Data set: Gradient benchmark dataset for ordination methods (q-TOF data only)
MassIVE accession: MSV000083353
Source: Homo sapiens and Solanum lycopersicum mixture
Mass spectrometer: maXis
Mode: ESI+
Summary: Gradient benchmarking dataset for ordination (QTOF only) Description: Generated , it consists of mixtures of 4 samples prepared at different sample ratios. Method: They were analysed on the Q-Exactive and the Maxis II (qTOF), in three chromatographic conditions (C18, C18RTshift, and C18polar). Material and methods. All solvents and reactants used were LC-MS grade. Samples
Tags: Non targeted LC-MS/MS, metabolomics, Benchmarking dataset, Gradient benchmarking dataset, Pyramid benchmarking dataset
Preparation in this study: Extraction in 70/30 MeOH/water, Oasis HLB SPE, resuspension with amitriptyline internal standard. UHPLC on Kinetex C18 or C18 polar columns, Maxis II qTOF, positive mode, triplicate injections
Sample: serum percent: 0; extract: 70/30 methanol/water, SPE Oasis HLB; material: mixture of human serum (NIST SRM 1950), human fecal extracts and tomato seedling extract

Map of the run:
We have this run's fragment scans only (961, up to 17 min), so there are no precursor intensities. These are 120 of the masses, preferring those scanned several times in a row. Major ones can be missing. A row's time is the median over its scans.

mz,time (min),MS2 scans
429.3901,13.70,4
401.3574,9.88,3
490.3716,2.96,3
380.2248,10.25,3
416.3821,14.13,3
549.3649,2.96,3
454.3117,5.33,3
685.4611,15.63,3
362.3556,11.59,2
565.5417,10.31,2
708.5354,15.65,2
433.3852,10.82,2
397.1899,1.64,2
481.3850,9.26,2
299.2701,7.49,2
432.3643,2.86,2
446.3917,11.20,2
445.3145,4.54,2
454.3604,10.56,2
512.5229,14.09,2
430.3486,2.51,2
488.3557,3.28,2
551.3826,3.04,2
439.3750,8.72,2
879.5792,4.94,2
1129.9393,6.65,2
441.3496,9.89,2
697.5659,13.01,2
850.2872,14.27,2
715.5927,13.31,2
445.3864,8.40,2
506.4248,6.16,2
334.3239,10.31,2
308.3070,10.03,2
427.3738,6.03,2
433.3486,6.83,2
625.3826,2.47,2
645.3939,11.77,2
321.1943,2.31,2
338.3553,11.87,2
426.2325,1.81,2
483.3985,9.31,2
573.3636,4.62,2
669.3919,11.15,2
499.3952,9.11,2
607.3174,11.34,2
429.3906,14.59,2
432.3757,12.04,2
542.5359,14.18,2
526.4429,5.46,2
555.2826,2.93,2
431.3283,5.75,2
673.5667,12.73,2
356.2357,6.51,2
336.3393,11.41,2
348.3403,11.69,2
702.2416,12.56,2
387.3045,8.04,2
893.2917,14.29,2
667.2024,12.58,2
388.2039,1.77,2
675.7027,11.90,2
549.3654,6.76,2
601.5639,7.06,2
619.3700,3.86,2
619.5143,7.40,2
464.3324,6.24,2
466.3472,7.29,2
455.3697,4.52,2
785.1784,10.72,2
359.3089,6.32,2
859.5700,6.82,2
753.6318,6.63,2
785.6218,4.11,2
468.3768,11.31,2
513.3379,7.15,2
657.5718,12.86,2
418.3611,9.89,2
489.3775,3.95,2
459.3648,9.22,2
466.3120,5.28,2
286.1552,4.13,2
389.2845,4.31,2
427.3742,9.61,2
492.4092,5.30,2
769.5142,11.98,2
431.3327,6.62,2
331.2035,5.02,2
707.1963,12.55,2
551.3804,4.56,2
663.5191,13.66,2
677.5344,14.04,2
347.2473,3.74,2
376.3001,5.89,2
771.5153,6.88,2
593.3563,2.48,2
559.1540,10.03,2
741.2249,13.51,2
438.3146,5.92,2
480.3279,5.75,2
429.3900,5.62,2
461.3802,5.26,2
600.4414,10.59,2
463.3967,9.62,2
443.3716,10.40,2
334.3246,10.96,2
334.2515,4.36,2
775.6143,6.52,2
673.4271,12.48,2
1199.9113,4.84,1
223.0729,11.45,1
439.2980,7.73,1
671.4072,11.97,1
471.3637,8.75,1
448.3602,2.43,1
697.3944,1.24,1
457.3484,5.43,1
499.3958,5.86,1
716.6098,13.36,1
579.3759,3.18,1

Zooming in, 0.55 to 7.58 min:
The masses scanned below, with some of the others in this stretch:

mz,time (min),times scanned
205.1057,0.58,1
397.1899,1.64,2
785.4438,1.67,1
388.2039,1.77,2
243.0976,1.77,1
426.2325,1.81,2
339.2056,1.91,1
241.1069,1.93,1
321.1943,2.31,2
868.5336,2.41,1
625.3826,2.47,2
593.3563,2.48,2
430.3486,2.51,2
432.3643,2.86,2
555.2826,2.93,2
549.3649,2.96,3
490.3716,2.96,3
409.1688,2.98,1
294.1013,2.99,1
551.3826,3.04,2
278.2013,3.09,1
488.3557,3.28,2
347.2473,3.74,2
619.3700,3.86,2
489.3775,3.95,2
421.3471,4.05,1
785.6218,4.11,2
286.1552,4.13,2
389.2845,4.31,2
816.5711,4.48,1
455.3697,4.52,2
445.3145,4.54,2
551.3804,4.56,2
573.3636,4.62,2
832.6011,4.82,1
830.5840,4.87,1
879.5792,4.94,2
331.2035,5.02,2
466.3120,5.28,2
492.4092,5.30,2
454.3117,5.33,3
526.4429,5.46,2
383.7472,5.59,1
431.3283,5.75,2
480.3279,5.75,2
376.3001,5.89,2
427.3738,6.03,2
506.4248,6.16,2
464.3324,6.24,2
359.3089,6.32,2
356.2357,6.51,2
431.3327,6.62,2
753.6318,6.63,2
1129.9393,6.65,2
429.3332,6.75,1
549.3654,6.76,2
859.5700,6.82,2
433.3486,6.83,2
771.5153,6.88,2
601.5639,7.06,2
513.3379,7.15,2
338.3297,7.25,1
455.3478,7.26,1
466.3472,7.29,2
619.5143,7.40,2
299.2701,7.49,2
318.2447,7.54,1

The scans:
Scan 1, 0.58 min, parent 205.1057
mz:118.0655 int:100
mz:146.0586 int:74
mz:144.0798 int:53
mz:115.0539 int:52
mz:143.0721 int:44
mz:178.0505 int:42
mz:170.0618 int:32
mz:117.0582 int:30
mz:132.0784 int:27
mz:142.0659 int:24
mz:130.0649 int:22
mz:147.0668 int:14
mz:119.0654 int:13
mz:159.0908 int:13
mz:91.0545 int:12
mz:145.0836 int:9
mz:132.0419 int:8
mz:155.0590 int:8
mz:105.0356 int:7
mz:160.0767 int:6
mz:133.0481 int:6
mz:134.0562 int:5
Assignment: Reads as calcium adduct ion (CaC6H19N3O2+).

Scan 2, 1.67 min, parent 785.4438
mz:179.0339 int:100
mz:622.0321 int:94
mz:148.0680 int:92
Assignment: Best ion formula, uncertain: C44H65O12+. This scan alone may not settle the call.

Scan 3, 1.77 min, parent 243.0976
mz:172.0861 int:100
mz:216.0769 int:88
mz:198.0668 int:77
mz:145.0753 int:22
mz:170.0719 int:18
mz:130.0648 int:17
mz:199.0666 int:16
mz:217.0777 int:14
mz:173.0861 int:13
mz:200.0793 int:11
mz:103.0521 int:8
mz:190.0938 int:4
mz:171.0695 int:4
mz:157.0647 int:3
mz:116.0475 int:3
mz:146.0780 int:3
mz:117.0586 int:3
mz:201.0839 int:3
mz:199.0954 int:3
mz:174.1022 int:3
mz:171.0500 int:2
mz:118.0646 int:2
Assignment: C11H11N6O+; most likely C11H10N6O as [M+H]+. No structure assigned.
Annotated peaks: 145.0753 C9H9N2+ (loss of C2H2N4O); 170.0719 C10H8N3+ (loss of CH3N3O); 172.0861 C10H10N3+ (loss of CHN3O)

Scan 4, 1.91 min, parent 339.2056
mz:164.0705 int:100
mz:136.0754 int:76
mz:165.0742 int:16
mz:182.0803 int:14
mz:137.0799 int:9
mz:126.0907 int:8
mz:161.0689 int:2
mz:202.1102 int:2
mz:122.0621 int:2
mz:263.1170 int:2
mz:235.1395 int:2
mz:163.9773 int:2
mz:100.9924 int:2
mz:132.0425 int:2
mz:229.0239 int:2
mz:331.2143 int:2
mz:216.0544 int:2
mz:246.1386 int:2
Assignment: Best ion formula, uncertain: C21H27N2O2+. This scan alone may not settle the call.
Annotated peaks: 126.0907 C7H12NO+; 136.0754 C8H10NO+; 164.0705 C9H10NO2+ (loss of C12H17N)

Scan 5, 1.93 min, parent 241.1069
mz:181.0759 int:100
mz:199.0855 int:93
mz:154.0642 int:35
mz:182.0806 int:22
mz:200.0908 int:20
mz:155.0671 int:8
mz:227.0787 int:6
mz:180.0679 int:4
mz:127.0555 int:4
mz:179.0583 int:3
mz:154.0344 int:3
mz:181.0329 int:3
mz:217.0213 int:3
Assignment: Tentatively 1-methyl-9H-pyrido[3,4-b]indole-3-carbohydrazide, Cc1nc(C(=O)NN)cc2c1[nH]c1ccccc12 (C13H12N4O, [M+H]+).
Annotated peaks: 154.0642 C11H8N+ (loss of C2H5N3O); 181.0759 C12H9N2+ (loss of CH4N2O); 199.0855 C12H11N2O+ (loss of CH2N2)
Ranked candidates for C13H12N4O [M+H]+: 1-methyl-9H-pyrido[3,4-b]indole-3-carbohydrazide, Cc1nc(C(=O)NN)cc2c1[nH]c1ccccc12 (0.55); something else (0.45)

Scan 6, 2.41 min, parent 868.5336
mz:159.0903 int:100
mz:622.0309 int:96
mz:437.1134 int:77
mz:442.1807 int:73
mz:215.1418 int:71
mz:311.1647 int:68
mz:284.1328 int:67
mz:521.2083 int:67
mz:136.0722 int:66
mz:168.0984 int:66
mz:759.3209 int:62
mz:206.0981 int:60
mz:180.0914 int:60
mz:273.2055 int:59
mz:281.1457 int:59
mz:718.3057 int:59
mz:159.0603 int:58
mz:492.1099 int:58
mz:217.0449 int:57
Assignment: Best ion formula, uncertain: C46H78NO14+. This scan alone may not settle the call.
Annotated peaks: 206.0981 C15H12N+; 215.1418 C15H19O+; 273.2055 C15H29O4+; 284.1328 C10H22NO8+; 311.1647 C20H23O3+

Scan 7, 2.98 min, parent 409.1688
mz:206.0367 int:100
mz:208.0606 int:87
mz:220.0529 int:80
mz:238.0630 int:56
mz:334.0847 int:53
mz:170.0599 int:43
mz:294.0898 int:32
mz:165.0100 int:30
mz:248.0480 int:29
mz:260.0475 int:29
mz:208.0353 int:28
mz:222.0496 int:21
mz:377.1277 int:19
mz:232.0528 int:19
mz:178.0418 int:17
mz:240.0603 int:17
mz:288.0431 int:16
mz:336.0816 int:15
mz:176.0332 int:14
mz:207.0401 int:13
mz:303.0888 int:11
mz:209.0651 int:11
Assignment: Reads as metal adduct ion.

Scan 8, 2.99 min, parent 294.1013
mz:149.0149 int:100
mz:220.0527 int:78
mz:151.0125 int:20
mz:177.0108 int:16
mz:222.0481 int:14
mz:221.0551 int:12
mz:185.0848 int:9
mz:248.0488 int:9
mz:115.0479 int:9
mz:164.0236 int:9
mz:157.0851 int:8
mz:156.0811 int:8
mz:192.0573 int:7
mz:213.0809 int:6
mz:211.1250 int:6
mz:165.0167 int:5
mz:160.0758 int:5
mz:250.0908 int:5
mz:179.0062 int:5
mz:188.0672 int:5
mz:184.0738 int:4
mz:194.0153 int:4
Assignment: Best ion formula, uncertain: C14H17ClN3O2+.
Annotated peaks: 149.0149 C9H6Cl+ (loss of C5H11N3O2); 156.0811 C11H10N+ (loss of C3H7ClN2O2); 160.0758 C10H10NO+ (loss of C4H7ClN2O); 164.0236 C4H7ClN3O2+ (loss of C10H10); 177.0108 C10H6ClO+ (loss of C4H11N3O); 185.0848 C9H14ClN2+ (loss of C5H3NO2); 192.0573 C11H11ClN+ (loss of C3H6N2O2); 211.1250 C14H15N2+ (loss of H2ClNO2); 213.0809 C10H14ClN2O+ (loss of C4H3NO); 220.0527 C12H11ClNO+ (loss of C2H6N2O); 248.0488 C13H11ClNO2+ (loss of CH6N2)

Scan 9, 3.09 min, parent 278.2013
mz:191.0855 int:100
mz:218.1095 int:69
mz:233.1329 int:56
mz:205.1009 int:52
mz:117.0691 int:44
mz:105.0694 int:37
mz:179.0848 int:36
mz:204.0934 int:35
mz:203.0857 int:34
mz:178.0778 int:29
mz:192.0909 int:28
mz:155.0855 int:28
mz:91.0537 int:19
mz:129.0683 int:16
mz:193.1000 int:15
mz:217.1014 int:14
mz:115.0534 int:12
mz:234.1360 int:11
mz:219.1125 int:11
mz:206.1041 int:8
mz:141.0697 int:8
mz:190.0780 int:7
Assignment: Reads as calcium adduct ion (CaC12H32NO3+).

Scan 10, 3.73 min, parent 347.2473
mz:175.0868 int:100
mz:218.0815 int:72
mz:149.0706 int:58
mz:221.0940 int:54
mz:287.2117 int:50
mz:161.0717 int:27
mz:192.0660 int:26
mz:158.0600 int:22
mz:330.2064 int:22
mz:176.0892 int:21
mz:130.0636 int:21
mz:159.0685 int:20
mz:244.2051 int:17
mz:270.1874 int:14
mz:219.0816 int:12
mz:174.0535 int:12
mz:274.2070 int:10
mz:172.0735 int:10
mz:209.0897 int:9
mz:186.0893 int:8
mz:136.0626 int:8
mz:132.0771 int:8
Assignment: Reads as calcium adduct ion (CaC15H37N3O3+).

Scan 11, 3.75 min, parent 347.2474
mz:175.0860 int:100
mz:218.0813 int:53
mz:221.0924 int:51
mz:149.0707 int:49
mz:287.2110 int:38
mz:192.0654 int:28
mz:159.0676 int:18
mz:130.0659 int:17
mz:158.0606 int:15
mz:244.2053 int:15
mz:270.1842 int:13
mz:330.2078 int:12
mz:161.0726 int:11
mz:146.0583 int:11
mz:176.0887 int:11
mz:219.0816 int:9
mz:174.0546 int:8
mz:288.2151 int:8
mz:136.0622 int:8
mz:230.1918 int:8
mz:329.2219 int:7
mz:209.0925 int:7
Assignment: Reads as calcium adduct ion (CaC15H37N3O3+).

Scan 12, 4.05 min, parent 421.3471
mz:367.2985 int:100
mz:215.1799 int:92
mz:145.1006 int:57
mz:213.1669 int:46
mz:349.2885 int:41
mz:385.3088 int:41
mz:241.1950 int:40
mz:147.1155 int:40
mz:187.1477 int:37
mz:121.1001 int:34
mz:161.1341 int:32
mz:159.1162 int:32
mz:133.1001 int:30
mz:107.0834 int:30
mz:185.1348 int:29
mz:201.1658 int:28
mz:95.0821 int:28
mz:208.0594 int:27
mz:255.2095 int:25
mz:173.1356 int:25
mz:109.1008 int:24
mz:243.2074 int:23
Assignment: Best ion formula, uncertain: C30H45O+.
Annotated peaks: 109.1008 C8H13+; 121.1001 C9H13+; 133.1001 C10H13+; 145.1006 C11H13+; 147.1155 C11H15+; 159.1162 C12H15+; 161.1341 C12H17+; 187.1477 C14H19+; 201.1658 C15H21+; 215.1799 C16H23+; 241.1950 C18H25+ (loss of C12H20O); 255.2095 C19H27+ (loss of C11H18O); 349.2885 C26H37+ (loss of C4H8O); 367.2985 C26H39O+ (loss of C4H6)

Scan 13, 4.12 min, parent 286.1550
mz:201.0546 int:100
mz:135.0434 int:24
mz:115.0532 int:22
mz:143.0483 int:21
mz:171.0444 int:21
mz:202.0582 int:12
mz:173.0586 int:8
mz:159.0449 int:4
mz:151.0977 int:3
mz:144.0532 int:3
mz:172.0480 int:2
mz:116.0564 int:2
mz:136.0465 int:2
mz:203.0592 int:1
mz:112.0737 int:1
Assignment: Best ion formula, uncertain: C16H20N3O2+.
Annotated peaks: 115.0532 C9H7+ (loss of C7H13N3O2); 135.0434 C8H7O2+ (loss of C8H13N3); 143.0483 C10H7O+ (loss of C6H13N3O); 159.0449 C10H7O2+ (loss of C6H13N3); 171.0444 C11H7O2+ (loss of C5H13N3); 173.0586 C11H9O2+ (loss of C5H11N3)

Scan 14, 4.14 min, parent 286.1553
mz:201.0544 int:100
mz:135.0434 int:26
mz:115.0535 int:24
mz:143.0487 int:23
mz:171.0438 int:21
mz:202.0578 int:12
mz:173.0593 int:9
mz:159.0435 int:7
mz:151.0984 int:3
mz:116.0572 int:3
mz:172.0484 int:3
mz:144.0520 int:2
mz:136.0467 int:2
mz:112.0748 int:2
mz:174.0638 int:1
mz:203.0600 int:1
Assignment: Best ion formula, uncertain: C16H20N3O2+.
Annotated peaks: 115.0535 C9H7+ (loss of C7H13N3O2); 135.0434 C8H7O2+ (loss of C8H13N3); 143.0487 C10H7O+ (loss of C6H13N3O); 159.0435 C10H7O2+ (loss of C6H13N3); 171.0438 C11H7O2+ (loss of C5H13N3); 173.0593 C11H9O2+ (loss of C5H11N3)

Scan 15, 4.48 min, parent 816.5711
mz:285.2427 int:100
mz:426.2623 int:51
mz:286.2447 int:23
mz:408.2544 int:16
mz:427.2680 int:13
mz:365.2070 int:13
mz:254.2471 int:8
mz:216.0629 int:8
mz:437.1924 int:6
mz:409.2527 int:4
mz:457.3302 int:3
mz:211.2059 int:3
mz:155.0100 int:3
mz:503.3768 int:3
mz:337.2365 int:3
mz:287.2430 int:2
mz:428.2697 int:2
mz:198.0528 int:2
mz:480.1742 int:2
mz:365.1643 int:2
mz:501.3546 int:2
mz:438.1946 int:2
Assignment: Best ion formula, uncertain: C44H83NO10P+.
Annotated peaks: 254.2471 C16H32NO+; 285.2427 C17H33O3+

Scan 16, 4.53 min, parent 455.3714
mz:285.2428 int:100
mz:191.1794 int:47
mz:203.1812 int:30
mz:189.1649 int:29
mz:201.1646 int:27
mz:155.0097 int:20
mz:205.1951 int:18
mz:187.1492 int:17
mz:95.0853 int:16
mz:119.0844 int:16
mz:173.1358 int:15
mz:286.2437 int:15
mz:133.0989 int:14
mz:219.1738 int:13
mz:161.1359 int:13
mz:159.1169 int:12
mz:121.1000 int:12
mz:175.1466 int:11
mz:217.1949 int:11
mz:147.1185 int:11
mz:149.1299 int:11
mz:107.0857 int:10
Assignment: Best ion formula, uncertain: C27H51O5+.
Annotated peaks: 95.0853 C7H11+; 107.0857 C8H11+; 119.0844 C9H11+; 121.1000 C9H13+; 147.1185 C11H15+; 159.1169 C12H15+; 175.1466 C13H19+; 187.1492 C14H19+; 189.1649 C14H21+; 191.1794 C14H23+; 201.1646 C15H21+; 203.1812 C15H23+; 205.1951 C15H25+; 217.1949 C16H25+; 219.1738 C15H23O+; 285.2428 C17H33O3+ (loss of C10H18O2)

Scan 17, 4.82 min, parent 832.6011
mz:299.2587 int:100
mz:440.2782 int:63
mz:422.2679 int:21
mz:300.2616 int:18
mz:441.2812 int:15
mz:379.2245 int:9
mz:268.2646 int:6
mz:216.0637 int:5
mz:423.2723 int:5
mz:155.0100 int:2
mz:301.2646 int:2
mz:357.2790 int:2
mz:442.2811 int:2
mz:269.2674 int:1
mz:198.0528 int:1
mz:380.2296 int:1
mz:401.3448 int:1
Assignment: Best ion formula, uncertain: C45H87NO10P+.
Annotated peaks: 268.2646 C17H34NO+; 299.2587 C18H35O3+
Ranked candidates for C45H86NO10P [M+H]+: CCCCCCCCC=CCCCCCCCCCCCCCC(=O)NC(COP(=O)(O)OCC(O)COC(=O)CCCCCCCCCCCCCC)C(=O)O (0.43); something else (0.57)

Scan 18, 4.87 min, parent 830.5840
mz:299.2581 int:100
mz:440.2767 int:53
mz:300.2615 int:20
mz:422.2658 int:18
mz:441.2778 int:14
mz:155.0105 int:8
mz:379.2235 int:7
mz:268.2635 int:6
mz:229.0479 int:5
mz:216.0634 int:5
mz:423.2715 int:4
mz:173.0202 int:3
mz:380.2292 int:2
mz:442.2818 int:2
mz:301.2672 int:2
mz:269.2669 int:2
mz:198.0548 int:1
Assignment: Best ion formula, uncertain: C45H85NO10P+.
Annotated peaks: 155.0105 C3H8O5P+; 268.2635 C17H34NO+; 299.2581 C18H35O3+

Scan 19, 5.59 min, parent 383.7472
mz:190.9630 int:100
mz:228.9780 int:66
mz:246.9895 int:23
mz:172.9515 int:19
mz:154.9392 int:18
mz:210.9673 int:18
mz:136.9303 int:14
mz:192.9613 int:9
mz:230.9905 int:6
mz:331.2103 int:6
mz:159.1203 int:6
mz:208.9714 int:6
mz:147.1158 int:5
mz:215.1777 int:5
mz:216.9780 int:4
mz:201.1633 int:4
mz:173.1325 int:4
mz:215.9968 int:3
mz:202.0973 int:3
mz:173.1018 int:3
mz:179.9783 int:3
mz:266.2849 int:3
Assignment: Reads as inorganic or metal-containing ion.

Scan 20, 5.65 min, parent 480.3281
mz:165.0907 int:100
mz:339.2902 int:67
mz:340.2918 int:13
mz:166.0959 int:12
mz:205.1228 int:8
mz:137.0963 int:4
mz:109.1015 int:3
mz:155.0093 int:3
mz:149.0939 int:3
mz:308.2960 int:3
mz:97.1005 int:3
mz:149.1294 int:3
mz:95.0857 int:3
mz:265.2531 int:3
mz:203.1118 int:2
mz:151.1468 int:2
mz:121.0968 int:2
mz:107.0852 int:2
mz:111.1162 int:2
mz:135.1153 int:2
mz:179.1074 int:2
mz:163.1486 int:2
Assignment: Best ion formula, uncertain: C27H46NO6+. The call may need more than this one scan.
Annotated peaks: 165.0907 C10H13O2+; 205.1228 C13H17O2+; 339.2902 C21H39O3+ (loss of C6H7NO3)

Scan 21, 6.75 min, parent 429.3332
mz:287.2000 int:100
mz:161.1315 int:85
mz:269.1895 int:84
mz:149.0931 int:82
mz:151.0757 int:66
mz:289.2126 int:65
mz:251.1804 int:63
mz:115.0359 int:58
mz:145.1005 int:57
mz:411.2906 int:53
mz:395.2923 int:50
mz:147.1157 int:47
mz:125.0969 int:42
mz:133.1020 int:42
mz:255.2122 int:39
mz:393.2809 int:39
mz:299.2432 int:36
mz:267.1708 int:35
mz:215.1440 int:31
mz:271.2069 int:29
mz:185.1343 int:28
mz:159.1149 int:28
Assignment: Best ion formula, uncertain: C28H45O3+. This scan alone may not settle the call.
Annotated peaks: 125.0969 C8H13O+; 133.1020 C10H13+; 145.1005 C11H13+; 147.1157 C11H15+; 151.0757 C9H11O2+; 159.1149 C12H15+; 161.1315 C12H17+; 185.1343 C14H17+; 215.1440 C15H19O+; 255.2122 C19H27+ (loss of C9H18O3); 269.1895 C19H25O+ (loss of C9H20O2); 271.2069 C19H27O+ (loss of C9H18O2); 287.2000 C19H27O2+ (loss of C9H18O); 289.2126 C19H29O2+ (loss of C9H16O); 395.2923 C27H39O2+

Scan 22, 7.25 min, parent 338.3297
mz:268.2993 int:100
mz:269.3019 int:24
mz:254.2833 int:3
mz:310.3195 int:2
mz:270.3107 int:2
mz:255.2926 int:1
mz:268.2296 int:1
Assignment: Best ion formula, uncertain: C19H40N5+. This scan alone may not settle the call.

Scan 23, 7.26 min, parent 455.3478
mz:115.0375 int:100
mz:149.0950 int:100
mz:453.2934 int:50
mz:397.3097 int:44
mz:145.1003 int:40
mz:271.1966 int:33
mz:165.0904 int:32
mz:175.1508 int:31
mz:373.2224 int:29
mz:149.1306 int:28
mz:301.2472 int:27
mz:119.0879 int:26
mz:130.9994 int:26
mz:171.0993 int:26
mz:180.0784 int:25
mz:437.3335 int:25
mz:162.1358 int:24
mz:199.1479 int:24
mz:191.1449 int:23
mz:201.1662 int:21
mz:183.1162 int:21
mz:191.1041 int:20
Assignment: Best ion formula, uncertain: C30H47O3+.
Annotated peaks: 115.0375 C5H7O3+; 145.1003 C11H13+; 149.0950 C10H13O+; 149.1306 C11H17+; 165.0904 C10H13O2+; 183.1162 C14H15+; 191.1449 C13H19O+; 199.1479 C15H19+; 397.3097 C27H41O2+ (loss of C3H6O)

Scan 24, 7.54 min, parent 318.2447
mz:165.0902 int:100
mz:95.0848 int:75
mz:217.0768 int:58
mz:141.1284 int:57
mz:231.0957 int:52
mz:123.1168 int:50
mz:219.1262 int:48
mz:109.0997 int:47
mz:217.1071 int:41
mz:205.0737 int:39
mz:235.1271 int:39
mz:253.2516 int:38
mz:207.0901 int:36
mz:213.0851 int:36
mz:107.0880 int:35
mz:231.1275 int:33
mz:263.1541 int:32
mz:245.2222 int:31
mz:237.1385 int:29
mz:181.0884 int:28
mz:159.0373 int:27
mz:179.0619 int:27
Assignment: Best ion formula, uncertain: C20H32NO2+. This scan alone may not settle the call. Some main peaks are unassigned, so the spectrum may be mixed.

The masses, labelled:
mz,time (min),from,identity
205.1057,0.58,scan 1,probably a calcium adduct ion
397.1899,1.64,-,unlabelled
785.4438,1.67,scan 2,tentatively C44H65O12+
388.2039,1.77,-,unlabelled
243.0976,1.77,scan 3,probably C11H10N6O [M+H]+
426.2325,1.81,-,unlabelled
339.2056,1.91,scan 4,tentatively C21H27N2O2+
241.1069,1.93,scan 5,"tentatively 1-methyl-9H-pyrido[3,4-b]indole-3-carbohydrazide, C13H12N4O [M+H]+"
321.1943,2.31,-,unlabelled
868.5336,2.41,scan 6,tentatively C46H78NO14+
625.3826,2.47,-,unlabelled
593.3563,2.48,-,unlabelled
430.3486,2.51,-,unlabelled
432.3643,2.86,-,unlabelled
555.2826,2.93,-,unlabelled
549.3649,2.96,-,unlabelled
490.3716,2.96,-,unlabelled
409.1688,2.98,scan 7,probably a metal adduct ion
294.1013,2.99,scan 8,tentatively C14H17ClN3O2+
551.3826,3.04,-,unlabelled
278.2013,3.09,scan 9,probably a calcium adduct ion
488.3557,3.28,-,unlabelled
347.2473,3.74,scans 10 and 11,probably a calcium adduct ion
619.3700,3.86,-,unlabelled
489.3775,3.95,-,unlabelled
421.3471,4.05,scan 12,tentatively C30H45O+
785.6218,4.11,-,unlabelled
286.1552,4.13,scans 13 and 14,tentatively C16H20N3O2+
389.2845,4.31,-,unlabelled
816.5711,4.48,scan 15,tentatively C44H83NO10P+
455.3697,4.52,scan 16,tentatively C27H51O5+
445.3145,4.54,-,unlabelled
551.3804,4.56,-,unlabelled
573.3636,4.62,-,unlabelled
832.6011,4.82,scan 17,tentatively C45H87NO10P+
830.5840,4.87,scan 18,tentatively C45H85NO10P+
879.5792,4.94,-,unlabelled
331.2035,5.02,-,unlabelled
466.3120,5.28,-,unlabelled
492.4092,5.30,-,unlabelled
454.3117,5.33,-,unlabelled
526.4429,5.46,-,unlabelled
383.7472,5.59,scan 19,probably an inorganic or metal-containing ion
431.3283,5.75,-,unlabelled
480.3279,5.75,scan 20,tentatively C27H46NO6+
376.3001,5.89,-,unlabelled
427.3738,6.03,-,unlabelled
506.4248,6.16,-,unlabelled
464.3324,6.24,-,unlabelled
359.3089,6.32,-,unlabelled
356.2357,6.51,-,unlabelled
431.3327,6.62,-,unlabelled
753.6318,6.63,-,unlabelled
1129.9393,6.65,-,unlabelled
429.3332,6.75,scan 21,tentatively C28H45O3+
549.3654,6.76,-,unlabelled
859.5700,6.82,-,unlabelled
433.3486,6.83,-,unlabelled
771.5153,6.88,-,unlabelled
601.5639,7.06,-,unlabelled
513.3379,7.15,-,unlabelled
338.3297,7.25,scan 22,tentatively C19H40N5+
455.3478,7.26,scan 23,tentatively C30H47O3+
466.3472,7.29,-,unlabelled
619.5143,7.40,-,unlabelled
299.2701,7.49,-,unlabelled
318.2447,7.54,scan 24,tentatively C20H32NO2+ (the spectrum may be mixed)